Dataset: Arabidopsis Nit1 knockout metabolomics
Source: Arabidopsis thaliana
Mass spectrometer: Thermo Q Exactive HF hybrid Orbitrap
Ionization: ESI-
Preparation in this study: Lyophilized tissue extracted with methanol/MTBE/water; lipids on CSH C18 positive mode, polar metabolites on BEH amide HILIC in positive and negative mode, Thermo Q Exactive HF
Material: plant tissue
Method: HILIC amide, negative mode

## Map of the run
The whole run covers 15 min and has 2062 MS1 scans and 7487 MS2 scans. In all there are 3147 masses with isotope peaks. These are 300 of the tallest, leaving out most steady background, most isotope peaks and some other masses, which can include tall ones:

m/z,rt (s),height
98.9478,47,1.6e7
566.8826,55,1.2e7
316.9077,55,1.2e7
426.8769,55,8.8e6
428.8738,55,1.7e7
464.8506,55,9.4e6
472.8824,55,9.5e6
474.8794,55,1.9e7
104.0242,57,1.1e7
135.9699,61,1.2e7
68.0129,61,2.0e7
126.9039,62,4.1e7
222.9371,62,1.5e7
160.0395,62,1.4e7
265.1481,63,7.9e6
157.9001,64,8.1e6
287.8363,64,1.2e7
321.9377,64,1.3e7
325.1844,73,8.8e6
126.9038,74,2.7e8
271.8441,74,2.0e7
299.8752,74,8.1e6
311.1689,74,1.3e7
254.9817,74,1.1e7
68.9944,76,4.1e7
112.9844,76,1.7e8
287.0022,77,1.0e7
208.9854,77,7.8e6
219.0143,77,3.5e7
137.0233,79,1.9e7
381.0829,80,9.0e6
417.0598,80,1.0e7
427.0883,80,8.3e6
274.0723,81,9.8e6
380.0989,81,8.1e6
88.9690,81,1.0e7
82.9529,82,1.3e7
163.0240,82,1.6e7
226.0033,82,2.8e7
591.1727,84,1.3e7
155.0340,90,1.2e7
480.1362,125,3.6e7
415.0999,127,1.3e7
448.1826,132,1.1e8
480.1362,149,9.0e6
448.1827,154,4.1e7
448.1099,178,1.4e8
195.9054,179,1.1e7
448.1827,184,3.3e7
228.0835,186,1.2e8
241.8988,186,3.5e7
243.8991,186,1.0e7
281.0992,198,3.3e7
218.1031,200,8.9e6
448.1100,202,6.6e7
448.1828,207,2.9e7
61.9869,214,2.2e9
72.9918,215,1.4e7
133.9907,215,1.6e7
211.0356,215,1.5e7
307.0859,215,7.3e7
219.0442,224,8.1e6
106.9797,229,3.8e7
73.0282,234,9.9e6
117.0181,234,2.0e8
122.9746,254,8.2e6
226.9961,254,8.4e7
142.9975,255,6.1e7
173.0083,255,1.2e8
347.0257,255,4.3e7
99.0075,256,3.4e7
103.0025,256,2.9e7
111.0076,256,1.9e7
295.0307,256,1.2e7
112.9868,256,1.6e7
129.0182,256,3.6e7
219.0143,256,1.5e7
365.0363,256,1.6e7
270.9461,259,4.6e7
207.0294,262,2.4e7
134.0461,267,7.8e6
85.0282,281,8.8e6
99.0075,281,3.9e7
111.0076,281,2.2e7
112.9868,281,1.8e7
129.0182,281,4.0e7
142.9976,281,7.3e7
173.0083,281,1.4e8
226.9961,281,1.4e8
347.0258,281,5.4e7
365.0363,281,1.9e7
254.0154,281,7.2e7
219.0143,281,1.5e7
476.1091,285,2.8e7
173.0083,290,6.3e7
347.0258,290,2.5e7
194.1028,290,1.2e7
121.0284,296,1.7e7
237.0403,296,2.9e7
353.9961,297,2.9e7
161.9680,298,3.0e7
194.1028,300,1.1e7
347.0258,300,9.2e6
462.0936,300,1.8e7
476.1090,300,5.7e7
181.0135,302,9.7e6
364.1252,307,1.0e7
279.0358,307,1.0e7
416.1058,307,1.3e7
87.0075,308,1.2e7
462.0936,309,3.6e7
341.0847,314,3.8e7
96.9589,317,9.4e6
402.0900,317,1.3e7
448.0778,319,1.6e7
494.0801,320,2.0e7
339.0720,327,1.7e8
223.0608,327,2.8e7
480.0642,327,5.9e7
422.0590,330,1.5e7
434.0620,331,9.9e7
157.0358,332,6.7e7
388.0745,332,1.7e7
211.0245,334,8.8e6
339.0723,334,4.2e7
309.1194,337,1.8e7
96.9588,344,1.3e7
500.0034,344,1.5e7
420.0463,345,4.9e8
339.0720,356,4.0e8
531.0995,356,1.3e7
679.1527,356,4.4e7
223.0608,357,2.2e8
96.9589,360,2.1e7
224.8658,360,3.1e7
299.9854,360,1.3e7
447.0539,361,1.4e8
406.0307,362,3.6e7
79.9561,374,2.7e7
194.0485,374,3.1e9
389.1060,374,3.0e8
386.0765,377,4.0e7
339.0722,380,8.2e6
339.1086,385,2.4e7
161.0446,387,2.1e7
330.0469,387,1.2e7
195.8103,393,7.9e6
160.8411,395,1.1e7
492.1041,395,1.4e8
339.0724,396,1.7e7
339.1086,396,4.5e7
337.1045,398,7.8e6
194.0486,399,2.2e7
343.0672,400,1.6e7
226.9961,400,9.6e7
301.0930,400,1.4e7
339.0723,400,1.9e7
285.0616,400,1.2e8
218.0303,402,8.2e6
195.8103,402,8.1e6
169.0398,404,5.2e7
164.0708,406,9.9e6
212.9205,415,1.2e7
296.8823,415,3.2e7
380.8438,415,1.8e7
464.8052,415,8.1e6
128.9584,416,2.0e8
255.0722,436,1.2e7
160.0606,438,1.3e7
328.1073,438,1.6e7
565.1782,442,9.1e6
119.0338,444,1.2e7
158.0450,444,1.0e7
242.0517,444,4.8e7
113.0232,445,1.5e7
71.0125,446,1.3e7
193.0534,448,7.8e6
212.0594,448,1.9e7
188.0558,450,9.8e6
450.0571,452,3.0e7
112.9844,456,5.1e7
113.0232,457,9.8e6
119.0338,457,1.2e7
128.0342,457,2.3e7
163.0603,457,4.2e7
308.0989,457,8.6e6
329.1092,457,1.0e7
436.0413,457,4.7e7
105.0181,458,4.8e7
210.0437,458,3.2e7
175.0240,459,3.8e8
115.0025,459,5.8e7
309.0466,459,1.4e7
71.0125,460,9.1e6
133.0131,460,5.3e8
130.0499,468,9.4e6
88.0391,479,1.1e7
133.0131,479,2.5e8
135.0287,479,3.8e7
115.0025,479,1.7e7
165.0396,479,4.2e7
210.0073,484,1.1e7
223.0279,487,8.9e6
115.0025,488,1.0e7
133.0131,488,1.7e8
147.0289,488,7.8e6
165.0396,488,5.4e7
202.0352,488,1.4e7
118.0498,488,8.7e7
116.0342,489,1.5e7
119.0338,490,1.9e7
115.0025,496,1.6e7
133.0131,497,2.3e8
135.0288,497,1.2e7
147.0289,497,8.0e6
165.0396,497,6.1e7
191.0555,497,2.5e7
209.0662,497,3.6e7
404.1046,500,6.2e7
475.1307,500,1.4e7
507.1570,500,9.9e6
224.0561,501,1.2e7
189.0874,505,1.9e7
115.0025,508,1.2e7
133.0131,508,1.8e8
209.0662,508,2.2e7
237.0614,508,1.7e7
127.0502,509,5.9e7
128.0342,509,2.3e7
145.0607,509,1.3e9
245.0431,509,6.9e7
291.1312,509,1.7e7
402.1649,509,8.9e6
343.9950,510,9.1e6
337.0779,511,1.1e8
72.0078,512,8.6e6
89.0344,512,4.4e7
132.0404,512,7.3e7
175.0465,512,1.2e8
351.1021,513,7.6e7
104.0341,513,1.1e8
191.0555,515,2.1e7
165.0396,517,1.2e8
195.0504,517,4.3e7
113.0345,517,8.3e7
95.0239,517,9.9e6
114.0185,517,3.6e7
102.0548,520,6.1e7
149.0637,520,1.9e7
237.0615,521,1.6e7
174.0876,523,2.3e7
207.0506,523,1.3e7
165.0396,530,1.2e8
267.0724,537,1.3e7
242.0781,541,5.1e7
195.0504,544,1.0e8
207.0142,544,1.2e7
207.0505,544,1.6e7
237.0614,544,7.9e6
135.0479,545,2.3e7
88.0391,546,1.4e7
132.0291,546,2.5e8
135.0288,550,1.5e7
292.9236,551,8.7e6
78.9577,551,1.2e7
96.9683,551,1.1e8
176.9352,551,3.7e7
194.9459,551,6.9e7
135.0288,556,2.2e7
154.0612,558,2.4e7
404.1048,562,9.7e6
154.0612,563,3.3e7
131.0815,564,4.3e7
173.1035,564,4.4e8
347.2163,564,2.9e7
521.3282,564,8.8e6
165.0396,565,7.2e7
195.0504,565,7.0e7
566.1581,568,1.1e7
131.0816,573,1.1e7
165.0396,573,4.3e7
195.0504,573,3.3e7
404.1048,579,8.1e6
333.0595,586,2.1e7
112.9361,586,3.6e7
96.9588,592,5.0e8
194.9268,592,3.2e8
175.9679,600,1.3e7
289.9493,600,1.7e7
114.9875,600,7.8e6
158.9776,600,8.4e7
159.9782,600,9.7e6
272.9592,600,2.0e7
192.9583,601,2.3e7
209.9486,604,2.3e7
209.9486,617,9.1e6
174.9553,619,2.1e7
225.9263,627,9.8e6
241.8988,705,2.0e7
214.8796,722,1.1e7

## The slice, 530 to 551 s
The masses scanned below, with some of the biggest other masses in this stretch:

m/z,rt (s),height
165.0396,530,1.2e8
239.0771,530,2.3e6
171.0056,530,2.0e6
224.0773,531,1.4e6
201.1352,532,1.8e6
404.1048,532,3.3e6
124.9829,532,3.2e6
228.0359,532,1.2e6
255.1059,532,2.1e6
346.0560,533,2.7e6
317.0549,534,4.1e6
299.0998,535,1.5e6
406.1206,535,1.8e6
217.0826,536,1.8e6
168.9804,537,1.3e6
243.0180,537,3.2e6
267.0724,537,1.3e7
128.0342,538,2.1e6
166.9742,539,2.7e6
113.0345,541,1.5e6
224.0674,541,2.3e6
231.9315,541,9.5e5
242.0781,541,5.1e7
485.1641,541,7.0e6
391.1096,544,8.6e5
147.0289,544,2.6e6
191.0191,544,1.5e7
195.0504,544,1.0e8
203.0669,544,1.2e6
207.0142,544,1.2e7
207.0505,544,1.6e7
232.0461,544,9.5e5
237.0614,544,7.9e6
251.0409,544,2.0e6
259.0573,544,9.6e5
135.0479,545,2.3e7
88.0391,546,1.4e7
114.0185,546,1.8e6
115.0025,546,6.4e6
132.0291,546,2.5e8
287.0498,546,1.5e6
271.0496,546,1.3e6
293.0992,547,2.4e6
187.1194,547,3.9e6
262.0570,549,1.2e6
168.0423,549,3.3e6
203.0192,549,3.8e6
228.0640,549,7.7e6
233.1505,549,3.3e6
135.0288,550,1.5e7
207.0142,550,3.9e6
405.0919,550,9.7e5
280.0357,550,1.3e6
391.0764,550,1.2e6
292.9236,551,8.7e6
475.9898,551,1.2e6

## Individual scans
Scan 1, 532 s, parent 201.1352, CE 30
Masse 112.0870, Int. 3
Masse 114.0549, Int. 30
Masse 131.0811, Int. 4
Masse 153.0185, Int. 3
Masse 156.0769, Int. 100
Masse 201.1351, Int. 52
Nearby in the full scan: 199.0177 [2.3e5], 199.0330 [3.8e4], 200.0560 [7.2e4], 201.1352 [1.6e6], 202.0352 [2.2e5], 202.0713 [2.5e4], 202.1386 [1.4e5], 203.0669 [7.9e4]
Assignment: Ion C8H17N4O2-, likely [M-H]- of C8H18N4O2; structure open. Likely class: Carboxylic acids and derivatives.
Annotated peaks: 114.0549 = C5H8NO2-; 156.0769 = C6H10N3O2-; 201.1351 = C8H17N4O2- precursor
Possible structures for C8H18N4O2 [M-H]- (probability): N,N-dimethylarginine, [H]N=C(NCCCC(N)C(=O)O)N(C)C, p=14%; something else, p=86%

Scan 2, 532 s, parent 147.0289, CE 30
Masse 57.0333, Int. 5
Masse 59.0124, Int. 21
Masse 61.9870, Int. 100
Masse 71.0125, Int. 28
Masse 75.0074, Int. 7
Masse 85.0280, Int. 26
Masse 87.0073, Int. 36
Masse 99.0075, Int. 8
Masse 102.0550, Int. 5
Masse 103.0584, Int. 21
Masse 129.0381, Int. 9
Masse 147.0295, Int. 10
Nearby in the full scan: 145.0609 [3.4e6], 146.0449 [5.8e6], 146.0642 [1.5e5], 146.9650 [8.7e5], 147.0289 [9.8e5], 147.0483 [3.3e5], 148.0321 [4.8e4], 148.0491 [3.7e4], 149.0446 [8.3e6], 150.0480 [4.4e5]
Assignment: The ion is C5H7O5-. The spectrum may be mixed.

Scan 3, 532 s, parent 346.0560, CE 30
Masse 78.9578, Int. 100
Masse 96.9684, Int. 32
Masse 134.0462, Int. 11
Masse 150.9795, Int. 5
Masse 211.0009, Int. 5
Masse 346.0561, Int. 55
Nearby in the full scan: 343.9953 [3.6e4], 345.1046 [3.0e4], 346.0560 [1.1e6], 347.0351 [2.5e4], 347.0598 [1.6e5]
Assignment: C10H14N5O7P, seen as [M-H]-. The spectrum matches adenosine 5'-monophosphate, Nc1ncnc2c1ncn2C1OC(COP(=O)(O)O)C(O)C1O (MSI level 2). The isomer 3'-AMP (Nc1ncnc2c1ncn2C1OC(CO)C(OP(=O)(O)O)C1O) fits about as well. Compound class: Nucleosides, nucleotides, and analogues / Purine nucleotides.
Annotated peaks: 78.9578 = O3P-; 96.9684 = H2O4P-; 346.0561 = C10H13N5O7P- precursor

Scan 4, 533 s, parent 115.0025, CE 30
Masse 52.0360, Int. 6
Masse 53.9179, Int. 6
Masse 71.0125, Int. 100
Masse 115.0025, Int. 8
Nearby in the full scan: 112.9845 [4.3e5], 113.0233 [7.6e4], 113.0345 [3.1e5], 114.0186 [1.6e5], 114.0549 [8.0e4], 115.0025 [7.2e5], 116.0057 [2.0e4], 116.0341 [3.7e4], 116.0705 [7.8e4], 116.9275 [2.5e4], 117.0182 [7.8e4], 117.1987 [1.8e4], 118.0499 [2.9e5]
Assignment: Ion C4H3O4-, likely [M-H]- of C4H4O4; structure open. A better scan would help confirm this.
Annotated peaks: 71.0125 = C3H3O2-; 115.0025 = C4H3O4- precursor
Possible structures for C4H4O4 [M-H]- (probability): Fumaric acid, O=C(O)C=CC(=O)O, p=29%; 3-hydroxy-4-oxobut-2-enoic acid, O=CC(O)=CC(=O)O, p=3%; something else, p=68%

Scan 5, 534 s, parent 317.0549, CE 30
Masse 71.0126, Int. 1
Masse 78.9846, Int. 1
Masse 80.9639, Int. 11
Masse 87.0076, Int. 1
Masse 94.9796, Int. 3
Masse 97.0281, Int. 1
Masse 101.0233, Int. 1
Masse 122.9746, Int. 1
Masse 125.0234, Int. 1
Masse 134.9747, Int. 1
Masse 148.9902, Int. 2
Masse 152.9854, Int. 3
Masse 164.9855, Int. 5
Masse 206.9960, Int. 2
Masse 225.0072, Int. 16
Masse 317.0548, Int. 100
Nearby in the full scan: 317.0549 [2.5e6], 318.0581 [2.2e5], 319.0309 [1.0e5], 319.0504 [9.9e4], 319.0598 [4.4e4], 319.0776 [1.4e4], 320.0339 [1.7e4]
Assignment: Ion C9H17O10S-, likely [M-H]- of C9H18O10S; structure open.
Annotated peaks: 71.0126 = C3H3O2-; 78.9846 = CH3O2S-; 80.9639 = HO3S-; 94.9796 = CH3O3S-; 101.0233 = C4H5O3-; 122.9746 = C2H3O4S-; 125.0234 = C6H5O3-; 134.9747 = C3H3O4S-; 148.9902 = C4H5O4S-; 152.9854 = C3H5O5S-; 164.9855 = C4H5O5S-; 206.9960 = C6H7O6S-; 225.0072 = C6H9O7S-; 317.0548 = C9H17O10S- precursor
Possible structures for C9H18O10S [M-H]- (probability): O=S(=O)(O)CC1OC(OCC(O)CO)C(O)C(O)C1O, p=44%; O=S(=O)(O)CC1OC(OC(CO)CO)C(O)C(O)C1O, p=19%; something else, p=37%

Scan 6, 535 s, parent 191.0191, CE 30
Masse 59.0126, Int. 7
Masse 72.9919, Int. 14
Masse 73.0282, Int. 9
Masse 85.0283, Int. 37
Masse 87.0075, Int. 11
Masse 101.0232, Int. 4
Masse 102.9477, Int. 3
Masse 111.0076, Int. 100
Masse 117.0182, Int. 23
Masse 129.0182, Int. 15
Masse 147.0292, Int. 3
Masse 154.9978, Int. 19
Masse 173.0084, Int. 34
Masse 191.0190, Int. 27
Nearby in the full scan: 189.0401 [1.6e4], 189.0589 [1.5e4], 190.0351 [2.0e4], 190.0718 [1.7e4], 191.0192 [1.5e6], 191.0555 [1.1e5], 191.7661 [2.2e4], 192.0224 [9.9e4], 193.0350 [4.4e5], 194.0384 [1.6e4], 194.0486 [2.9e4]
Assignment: Likely Citric acid, O=C(O)CC(O)(CC(=O)O)C(=O)O or a close isomer (C6H8O7, [M-H]-). Likely class: Carboxylic acids and derivatives.
Annotated peaks: 59.0126 = C2H3O2-; 72.9919 = C2HO3-; 73.0282 = C3H5O2-; 85.0283 = C4H5O2-; 87.0075 = C3H3O3-; 111.0076 = C5H3O3-; 117.0182 = C4H5O4-; 129.0182 = C5H5O4-; 173.0084 = C6H5O6-; 191.0190 = C6H7O7- precursor
Possible structures for C6H8O7 [M-H]- (probability): Citric acid, O=C(O)CC(O)(CC(=O)O)C(=O)O, p=44%; something else, p=56%

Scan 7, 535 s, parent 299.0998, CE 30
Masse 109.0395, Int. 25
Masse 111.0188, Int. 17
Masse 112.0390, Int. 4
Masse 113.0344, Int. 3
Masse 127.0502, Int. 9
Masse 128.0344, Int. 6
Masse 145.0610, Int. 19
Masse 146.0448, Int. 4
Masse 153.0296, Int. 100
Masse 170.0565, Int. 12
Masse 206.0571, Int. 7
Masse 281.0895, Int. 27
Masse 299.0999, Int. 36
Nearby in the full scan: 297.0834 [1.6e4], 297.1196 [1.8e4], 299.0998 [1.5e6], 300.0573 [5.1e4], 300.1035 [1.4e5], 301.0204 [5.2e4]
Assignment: The ion is C11H15N4O6-. Likely class: Carboxylic acids and derivatives.
Annotated peaks: 109.0395 = C5H5N2O-; 111.0188 = C4H3N2O2-; 127.0502 = C5H7N2O2-; 128.0344 = C5H6NO3-; 145.0610 = C5H9N2O3-; 153.0296 = C6H5N2O3-; 299.0999 = C11H15N4O6- precursor

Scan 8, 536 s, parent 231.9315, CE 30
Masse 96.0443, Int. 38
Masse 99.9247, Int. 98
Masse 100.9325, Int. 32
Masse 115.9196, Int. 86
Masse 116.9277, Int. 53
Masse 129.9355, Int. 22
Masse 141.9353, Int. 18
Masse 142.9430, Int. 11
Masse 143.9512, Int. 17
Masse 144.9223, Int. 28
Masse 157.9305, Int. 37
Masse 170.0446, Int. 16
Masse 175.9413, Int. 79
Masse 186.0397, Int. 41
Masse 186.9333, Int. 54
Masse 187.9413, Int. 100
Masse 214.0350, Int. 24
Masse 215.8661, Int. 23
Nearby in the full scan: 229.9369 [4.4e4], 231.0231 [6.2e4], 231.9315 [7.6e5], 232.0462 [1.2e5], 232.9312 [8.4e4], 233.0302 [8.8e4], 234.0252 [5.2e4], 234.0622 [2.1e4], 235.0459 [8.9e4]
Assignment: Likely inorganic or metal-containing ion.

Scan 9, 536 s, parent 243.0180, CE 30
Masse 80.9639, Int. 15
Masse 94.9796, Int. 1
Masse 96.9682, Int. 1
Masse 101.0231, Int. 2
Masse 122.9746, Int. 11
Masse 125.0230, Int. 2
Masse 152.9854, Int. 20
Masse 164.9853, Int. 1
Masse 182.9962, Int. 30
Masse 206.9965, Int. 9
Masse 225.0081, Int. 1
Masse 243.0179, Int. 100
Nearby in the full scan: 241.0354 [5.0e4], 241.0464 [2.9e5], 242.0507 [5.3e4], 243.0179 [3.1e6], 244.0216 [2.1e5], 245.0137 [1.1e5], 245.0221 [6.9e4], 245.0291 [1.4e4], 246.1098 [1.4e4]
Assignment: The ion is C6H11O8S-. Likely class: Organooxygen compounds.
Annotated peaks: 80.9639 = HO3S-; 94.9796 = CH3O3S-; 101.0231 = C4H5O3-; 122.9746 = C2H3O4S-; 125.0230 = C6H5O3-; 152.9854 = C3H5O5S-; 164.9853 = C4H5O5S-; 182.9962 = C4H7O6S-; 206.9965 = C6H7O6S-; 243.0179 = C6H11O8S- precursor

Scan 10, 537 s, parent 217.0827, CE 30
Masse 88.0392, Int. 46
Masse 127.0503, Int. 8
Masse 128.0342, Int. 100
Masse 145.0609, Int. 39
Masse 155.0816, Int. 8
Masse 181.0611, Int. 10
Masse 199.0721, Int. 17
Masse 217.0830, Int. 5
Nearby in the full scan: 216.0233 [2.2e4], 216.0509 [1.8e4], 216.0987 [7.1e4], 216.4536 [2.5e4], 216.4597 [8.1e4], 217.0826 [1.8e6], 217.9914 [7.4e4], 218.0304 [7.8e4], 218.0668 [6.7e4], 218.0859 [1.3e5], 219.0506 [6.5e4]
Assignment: The ion is C8H13N2O5-. Likely class: Carboxylic acids and derivatives.
Annotated peaks: 88.0392 = C3H6NO2-; 127.0503 = C5H7N2O2-; 128.0342 = C5H6NO3-; 145.0609 = C5H9N2O3-; 155.0816 = C7H11N2O2-; 181.0611 = C8H9N2O3-; 199.0721 = C8H11N2O4-; 217.0830 = C8H13N2O5- precursor

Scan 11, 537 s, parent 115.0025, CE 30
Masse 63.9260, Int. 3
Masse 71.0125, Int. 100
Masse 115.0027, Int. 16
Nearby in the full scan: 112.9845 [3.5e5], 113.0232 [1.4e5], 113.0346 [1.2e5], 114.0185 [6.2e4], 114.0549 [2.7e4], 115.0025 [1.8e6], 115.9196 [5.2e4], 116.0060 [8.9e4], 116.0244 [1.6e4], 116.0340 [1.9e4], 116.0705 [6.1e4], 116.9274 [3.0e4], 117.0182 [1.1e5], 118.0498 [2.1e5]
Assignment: Ion C4H3O4-, likely [M-H]- of C4H4O4; structure open. A better scan would help confirm this.
Annotated peaks: 71.0125 = C3H3O2-; 115.0027 = C4H3O4- precursor
Possible structures for C4H4O4 [M-H]- (probability): Fumaric acid, O=C(O)C=CC(=O)O, p=33%; 3-hydroxy-4-oxobut-2-enoic acid, O=CC(O)=CC(=O)O, p=3%; something else, p=64%

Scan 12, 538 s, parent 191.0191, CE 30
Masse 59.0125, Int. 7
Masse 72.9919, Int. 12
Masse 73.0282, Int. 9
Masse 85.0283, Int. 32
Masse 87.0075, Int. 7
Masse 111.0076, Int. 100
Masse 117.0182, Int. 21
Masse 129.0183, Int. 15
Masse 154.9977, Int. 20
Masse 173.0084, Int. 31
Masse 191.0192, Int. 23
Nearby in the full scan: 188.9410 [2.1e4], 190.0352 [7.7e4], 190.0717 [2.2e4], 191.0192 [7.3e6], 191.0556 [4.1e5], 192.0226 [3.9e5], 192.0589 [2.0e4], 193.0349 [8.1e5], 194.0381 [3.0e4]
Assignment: Likely Citric acid, O=C(O)CC(O)(CC(=O)O)C(=O)O or a close isomer (C6H8O7, [M-H]-). Likely class: Carboxylic acids and derivatives.
Annotated peaks: 59.0125 = C2H3O2-; 72.9919 = C2HO3-; 73.0282 = C3H5O2-; 85.0283 = C4H5O2-; 87.0075 = C3H3O3-; 111.0076 = C5H3O3-; 117.0182 = C4H5O4-; 129.0183 = C5H5O4-; 173.0084 = C6H5O6-; 191.0192 = C6H7O7- precursor
Possible structures for C6H8O7 [M-H]- (probability): Citric acid, O=C(O)CC(O)(CC(=O)O)C(=O)O, p=44%; something else, p=56%

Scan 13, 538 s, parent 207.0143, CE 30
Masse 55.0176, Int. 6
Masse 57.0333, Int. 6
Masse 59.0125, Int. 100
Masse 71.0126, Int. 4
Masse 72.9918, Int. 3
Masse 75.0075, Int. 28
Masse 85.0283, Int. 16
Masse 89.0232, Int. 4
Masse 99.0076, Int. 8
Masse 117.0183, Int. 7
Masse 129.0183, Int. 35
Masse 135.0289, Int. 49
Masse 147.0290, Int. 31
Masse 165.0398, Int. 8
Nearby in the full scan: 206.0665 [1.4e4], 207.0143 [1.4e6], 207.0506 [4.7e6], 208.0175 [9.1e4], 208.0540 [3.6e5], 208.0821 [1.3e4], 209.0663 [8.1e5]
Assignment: Ion C6H7O8-, likely [M-H]- of C6H8O8; structure open. The spectrum may be mixed.
Annotated peaks: 55.0176 = C3H3O-; 57.0333 = C3H5O-; 59.0125 = C2H3O2-; 71.0126 = C3H3O2-; 75.0075 = C2H3O3-; 85.0283 = C4H5O2-; 89.0232 = C3H5O3-; 99.0076 = C4H3O3-; 117.0183 = C4H5O4-; 129.0183 = C5H5O4-; 135.0289 = C4H7O5-
Possible structures for C6H8O8 [M-H]- (probability): 3,4-dihydroxy-2-oxalooxybutanoic acid, O=C(O)C(=O)OC(C(=O)O)C(O)CO, p=29%; something else, p=71%

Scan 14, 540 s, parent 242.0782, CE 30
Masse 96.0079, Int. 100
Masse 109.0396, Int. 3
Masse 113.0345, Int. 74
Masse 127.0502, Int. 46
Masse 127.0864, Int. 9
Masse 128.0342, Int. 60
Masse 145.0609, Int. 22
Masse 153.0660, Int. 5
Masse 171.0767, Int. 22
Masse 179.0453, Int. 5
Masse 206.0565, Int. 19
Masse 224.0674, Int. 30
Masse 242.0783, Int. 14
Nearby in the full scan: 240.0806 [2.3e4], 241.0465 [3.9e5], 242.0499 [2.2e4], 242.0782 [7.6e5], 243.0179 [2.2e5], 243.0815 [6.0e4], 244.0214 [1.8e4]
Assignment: Likely gamma-Glutamyl-beta-cyanoalanine, N#CCC(NC(=O)CCC(N)C(=O)O)C(=O)O (C9H13N3O5, [M-H]-). Likely class: Carboxylic acids and derivatives.
Annotated peaks: 96.0079 = C4H2NO2-; 113.0345 = C4H5N2O2-; 127.0502 = C5H7N2O2-; 127.0864 = C6H11N2O-; 128.0342 = C5H6NO3-; 145.0609 = C5H9N2O3-; 153.0660 = C7H9N2O2-; 171.0767 = C7H11N2O3-; 179.0453 = C8H7N2O3-; 206.0565 = C9H8N3O3-; 224.0674 = C9H10N3O4-; 242.0783 = C9H12N3O5- precursor
Possible structures for C9H13N3O5 [M-H]- (probability): gamma-Glutamyl-beta-cyanoalanine, N#CCC(NC(=O)CCC(N)C(=O)O)C(=O)O, p=81%; something else, p=19%

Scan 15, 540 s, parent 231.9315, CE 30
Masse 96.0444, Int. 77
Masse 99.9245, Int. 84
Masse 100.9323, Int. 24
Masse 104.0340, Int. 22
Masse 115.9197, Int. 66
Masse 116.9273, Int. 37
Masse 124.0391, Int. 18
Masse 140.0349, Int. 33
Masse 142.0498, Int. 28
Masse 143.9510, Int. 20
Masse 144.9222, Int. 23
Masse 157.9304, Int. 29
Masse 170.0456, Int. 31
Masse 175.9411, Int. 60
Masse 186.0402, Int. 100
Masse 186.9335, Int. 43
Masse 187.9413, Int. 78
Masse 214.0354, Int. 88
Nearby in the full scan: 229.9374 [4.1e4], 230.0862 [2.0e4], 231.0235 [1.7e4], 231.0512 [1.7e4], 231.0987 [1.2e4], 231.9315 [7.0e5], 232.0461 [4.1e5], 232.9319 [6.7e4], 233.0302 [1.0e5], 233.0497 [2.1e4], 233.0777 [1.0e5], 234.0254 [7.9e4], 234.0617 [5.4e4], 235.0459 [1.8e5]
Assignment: Likely inorganic or metal-containing ion. A better scan would help confirm this.

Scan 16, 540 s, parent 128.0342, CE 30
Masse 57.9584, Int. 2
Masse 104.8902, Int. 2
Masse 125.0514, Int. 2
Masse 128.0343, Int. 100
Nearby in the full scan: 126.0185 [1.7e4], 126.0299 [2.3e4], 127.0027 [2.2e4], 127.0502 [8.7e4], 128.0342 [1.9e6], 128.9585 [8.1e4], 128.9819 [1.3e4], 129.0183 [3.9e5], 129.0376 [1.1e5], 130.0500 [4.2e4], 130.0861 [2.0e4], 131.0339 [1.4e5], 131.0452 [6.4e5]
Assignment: Best ion formula, uncertain: C5H6NO3-. A better scan would help confirm this.

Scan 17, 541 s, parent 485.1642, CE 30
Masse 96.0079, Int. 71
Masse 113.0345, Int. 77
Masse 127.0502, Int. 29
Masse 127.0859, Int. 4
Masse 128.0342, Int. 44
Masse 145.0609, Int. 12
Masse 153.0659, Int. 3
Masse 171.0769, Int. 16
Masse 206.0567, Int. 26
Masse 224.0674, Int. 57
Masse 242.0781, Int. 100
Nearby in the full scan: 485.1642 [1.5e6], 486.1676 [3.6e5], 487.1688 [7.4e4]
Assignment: Appears at about the same time as scan 14, and together they fit one molecule, C9H13N3O5, as [M-H]- there and [2M-H]- here. The ion is then C18H25N6O10-.
Annotated peaks: 96.0079 = C4H2NO2-; 113.0345 = C4H5N2O2-; 127.0502 = C5H7N2O2-; 128.0342 = C5H6NO3-; 145.0609 = C5H9N2O3-; 171.0769 = C7H11N2O3-

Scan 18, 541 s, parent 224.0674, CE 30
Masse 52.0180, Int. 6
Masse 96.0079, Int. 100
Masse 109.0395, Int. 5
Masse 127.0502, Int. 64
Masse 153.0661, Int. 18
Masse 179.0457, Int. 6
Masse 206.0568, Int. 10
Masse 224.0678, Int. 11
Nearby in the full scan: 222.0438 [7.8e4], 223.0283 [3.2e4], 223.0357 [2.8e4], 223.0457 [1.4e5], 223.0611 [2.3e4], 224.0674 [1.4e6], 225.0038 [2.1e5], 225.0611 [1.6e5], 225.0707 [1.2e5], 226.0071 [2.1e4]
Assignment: Appears at about the same time as scan 14, and the two masses fit one molecule, C9H13N3O5, as [M-H]- there and [M-H-H2O]- here. That would make the ion C9H10N3O4-.
Annotated peaks: 52.0180 = C3H2N-; 96.0079 = C4H2NO2-; 109.0395 = C5H5N2O-; 127.0502 = C5H7N2O2-; 153.0661 = C7H9N2O2-; 179.0457 = C8H7N2O3-; 206.0568 = C9H8N3O3-; 224.0678 = C9H10N3O4- precursor

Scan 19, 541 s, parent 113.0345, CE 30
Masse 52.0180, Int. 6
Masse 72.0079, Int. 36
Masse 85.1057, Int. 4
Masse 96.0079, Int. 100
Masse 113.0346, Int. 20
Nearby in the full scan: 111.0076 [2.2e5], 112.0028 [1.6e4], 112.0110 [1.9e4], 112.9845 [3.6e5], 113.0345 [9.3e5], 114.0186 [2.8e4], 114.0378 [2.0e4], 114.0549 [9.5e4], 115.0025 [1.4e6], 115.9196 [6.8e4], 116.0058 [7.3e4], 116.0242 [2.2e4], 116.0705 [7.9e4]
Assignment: Appears at about the same time as scan 14, which has this ion among its fragments, so it may be a piece broken off in the ion source. Without that clue: Ion C4H5N2O2-, likely [M-H]- of C4H6N2O2; structure open.
Annotated peaks: 52.0180 = C3H2N-; 72.0079 = C2H2NO2-; 96.0079 = C4H2NO2-; 113.0346 = C4H5N2O2- precursor
Possible structures for C4H6N2O2 [M-H]- (probability): 3-Cyanoalanine, N#CCC(N)C(=O)O, p=14%; muscimol, NCc1cc(=O)[nH]o1, p=9%; 3-amino-5-hydroxy-3,4-dihydropyrrol-2-one, NC1CC(O)=NC1=O, p=7%; 2,5-Diketopiperazine, OC1=NCC(O)=NC1, p=6%; N#CCC(O)C(N)=O (in silico), p=3%; something else, p=61%

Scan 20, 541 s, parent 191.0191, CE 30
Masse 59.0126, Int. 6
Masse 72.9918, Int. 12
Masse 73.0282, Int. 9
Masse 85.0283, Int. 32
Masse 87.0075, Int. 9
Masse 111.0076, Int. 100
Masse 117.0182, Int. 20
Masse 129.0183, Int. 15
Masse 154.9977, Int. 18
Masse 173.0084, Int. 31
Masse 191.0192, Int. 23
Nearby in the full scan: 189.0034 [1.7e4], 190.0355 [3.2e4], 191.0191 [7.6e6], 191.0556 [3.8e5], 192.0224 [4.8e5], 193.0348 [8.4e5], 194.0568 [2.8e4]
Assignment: Likely Citric acid, O=C(O)CC(O)(CC(=O)O)C(=O)O or a close isomer (C6H8O7, [M-H]-). Likely class: Carboxylic acids and derivatives.
Annotated peaks: 59.0126 = C2H3O2-; 72.9918 = C2HO3-; 73.0282 = C3H5O2-; 85.0283 = C4H5O2-; 87.0075 = C3H3O3-; 111.0076 = C5H3O3-; 117.0182 = C4H5O4-; 129.0183 = C5H5O4-; 173.0084 = C6H5O6-; 191.0192 = C6H7O7- precursor
Possible structures for C6H8O7 [M-H]- (probability): Citric acid, O=C(O)CC(O)(CC(=O)O)C(=O)O, p=45%; something else, p=55%

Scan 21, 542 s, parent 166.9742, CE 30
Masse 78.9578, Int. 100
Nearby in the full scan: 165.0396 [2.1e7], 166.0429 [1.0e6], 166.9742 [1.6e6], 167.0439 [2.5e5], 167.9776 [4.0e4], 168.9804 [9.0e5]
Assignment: Ion C3H4O6P-, likely [M-H]- of C3H5O6P; structure open. A better scan would help confirm this.
Annotated peaks: 78.9578 = O3P-
Possible structures for C3H5O6P [M-H]- (probability): Phosphoenolpyruvate, C=C(OP(=O)(O)O)C(=O)O, p=13%; Phosphonopyruvate, O=C(O)C(=O)CP(=O)(O)O, p=3%; phosphono 2-hydroxyprop-2-enoate, C=C(O)C(=O)OP(=O)(O)O, p=3%; 3-phosphonooxyprop-2-enoic acid, O=C(O)C=COP(=O)(O)O, p=3%; something else, p=78%

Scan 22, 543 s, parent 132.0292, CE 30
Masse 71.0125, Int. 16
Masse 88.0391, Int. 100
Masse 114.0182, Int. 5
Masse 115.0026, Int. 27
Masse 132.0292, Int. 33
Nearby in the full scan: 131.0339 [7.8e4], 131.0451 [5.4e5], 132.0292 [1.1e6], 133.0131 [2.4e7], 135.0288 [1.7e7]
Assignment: Tentatively Aspartic acid, NC(CC(=O)O)C(=O)O (C4H7NO4, [M-H]-). Likely class: Carboxylic acids and derivatives.
Annotated peaks: 71.0125 = C3H3O2-; 88.0391 = C3H6NO2-; 114.0182 = C4H4NO3-; 115.0026 = C4H3O4-; 132.0292 = C4H6NO4- precursor
Possible structures for C4H7NO4 [M-H]- (probability): Aspartic acid, NC(CC(=O)O)C(=O)O, p=55%; something else, p=45%

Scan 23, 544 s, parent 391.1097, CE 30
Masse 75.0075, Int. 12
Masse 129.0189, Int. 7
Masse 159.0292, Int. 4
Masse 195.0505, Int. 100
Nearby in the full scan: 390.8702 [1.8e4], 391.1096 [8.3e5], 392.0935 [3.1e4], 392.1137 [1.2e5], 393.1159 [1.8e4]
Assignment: The ion is C12H23O14-.
Annotated peaks: 75.0075 = C2H3O3-; 129.0189 = C5H5O4-; 195.0505 = C6H11O7-

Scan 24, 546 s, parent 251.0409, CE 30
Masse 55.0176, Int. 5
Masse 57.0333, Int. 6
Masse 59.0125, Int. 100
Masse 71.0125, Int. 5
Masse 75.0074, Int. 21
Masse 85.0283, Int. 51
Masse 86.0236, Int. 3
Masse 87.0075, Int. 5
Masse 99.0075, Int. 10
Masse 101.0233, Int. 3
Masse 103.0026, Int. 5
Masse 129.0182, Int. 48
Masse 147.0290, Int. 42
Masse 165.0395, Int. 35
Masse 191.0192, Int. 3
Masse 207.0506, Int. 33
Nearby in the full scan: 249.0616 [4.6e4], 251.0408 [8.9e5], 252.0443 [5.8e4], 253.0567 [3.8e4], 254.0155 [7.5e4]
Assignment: The ion is C8H11O9-.
Annotated peaks: 55.0176 = C3H3O-; 57.0333 = C3H5O-; 59.0125 = C2H3O2-; 71.0125 = C3H3O2-; 75.0074 = C2H3O3-; 85.0283 = C4H5O2-; 87.0075 = C3H3O3-; 99.0075 = C4H3O3-; 103.0026 = C3H3O4-; 129.0182 = C5H5O4-; 147.0290 = C5H7O5-; 165.0395 = C5H9O6-; 207.0506 = C7H11O7-

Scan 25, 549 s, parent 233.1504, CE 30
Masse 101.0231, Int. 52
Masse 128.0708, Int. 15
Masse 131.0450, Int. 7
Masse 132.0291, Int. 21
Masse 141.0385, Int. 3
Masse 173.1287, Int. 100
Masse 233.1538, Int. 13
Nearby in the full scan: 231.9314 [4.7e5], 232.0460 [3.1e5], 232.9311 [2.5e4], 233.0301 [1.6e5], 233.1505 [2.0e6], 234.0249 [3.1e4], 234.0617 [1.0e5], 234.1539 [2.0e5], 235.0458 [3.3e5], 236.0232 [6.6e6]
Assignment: The ion is best explained as C10H21N2O4-.
Annotated peaks: 101.0231 = C4H5O3-; 128.0708 = C6H10NO2-; 131.0450 = C4H7N2O3-; 132.0291 = C4H6NO4-; 173.1287 = C8H17N2O2-

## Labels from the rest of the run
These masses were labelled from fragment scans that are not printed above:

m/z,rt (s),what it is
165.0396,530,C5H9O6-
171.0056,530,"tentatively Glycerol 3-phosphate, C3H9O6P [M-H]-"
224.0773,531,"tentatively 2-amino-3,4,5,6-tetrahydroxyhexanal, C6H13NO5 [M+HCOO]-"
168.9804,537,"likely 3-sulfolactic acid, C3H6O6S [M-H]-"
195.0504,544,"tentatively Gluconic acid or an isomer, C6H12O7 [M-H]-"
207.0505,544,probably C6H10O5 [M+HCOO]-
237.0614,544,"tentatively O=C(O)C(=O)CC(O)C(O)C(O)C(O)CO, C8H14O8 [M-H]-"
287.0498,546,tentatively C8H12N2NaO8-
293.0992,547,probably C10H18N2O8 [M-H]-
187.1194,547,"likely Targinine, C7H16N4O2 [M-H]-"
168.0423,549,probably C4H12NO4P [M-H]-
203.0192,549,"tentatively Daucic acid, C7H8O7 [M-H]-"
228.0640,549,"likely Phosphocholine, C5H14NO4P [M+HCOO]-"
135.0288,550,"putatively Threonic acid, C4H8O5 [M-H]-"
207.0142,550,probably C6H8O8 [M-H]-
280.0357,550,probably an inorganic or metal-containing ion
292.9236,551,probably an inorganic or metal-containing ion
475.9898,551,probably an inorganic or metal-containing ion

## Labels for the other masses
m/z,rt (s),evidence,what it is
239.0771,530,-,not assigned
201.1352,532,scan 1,probably C8H18N4O2 [M-H]-
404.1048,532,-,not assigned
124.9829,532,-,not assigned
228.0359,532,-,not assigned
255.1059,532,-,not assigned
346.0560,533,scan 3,"putatively adenosine 5'-monophosphate or an isomer, C10H14N5O7P [M-H]-"
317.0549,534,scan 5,probably C9H18O10S [M-H]-
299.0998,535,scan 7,C11H15N4O6-
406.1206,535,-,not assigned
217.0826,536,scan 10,C8H13N2O5-
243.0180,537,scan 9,C6H11O8S-
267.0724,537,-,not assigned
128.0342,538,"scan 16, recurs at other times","tentatively C5H6NO3- (perhaps background, or a peak's tail)"
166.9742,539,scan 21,probably C3H5O6P [M-H]-
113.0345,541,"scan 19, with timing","C4H5N2O2-, probably an in-source fragment of the molecule that gives 242.0781 (likely gamma-Glutamyl-beta-cyanoalanine)"
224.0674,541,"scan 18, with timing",probably [M-H-H2O]- of the molecule that gives 242.0781 (likely gamma-Glutamyl-beta-cyanoalanine)
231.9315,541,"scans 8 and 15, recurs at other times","probably an inorganic or metal-containing ion (perhaps background, or a peak's tail)"
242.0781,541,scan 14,"likely gamma-Glutamyl-beta-cyanoalanine, C9H13N3O5 [M-H]-"
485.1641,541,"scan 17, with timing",probably [2M-H]- of the molecule that gives 242.0781 (likely gamma-Glutamyl-beta-cyanoalanine)
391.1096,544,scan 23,C12H23O14-
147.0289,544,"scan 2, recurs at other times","probably C5H7O5- (the spectrum may be mixed) (perhaps background, or a peak's tail)"
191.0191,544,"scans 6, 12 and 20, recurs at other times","likely Citric acid or an isomer, C6H8O7 [M-H]- (perhaps background, or a peak's tail)"
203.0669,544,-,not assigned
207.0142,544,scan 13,probably C6H8O8 [M-H]- (the spectrum may be mixed)
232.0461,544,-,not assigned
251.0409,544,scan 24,C8H11O9-
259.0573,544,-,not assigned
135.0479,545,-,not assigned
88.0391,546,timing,probably an in-source fragment of the molecule that gives 132.0291 (tentatively Aspartic acid)
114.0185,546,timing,probably [M-H-H2O]- of the molecule that gives 132.0291 (tentatively Aspartic acid)
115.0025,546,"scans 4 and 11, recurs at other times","probably C4H4O4 [M-H]- (perhaps background, or a peak's tail)"
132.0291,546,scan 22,"tentatively Aspartic acid, C4H7NO4 [M-H]-"
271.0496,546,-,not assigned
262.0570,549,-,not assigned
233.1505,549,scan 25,C10H21N2O4-
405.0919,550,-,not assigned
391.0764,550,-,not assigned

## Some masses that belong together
- At 541 s, 4 masses probably come from one molecule, likely gamma-Glutamyl-beta-cyanoalanine (C9H13N3O5): 242.0781 [M-H]-, 224.0674 [M-H-H2O]-, 485.1641 [2M-H]- and 113.0345 fragment.
- At 546 s, 3 masses probably come from one molecule, tentatively Aspartic acid (C4H7NO4): 132.0291 [M-H]-, 114.0185 [M-H-H2O]- and 88.0391 fragment.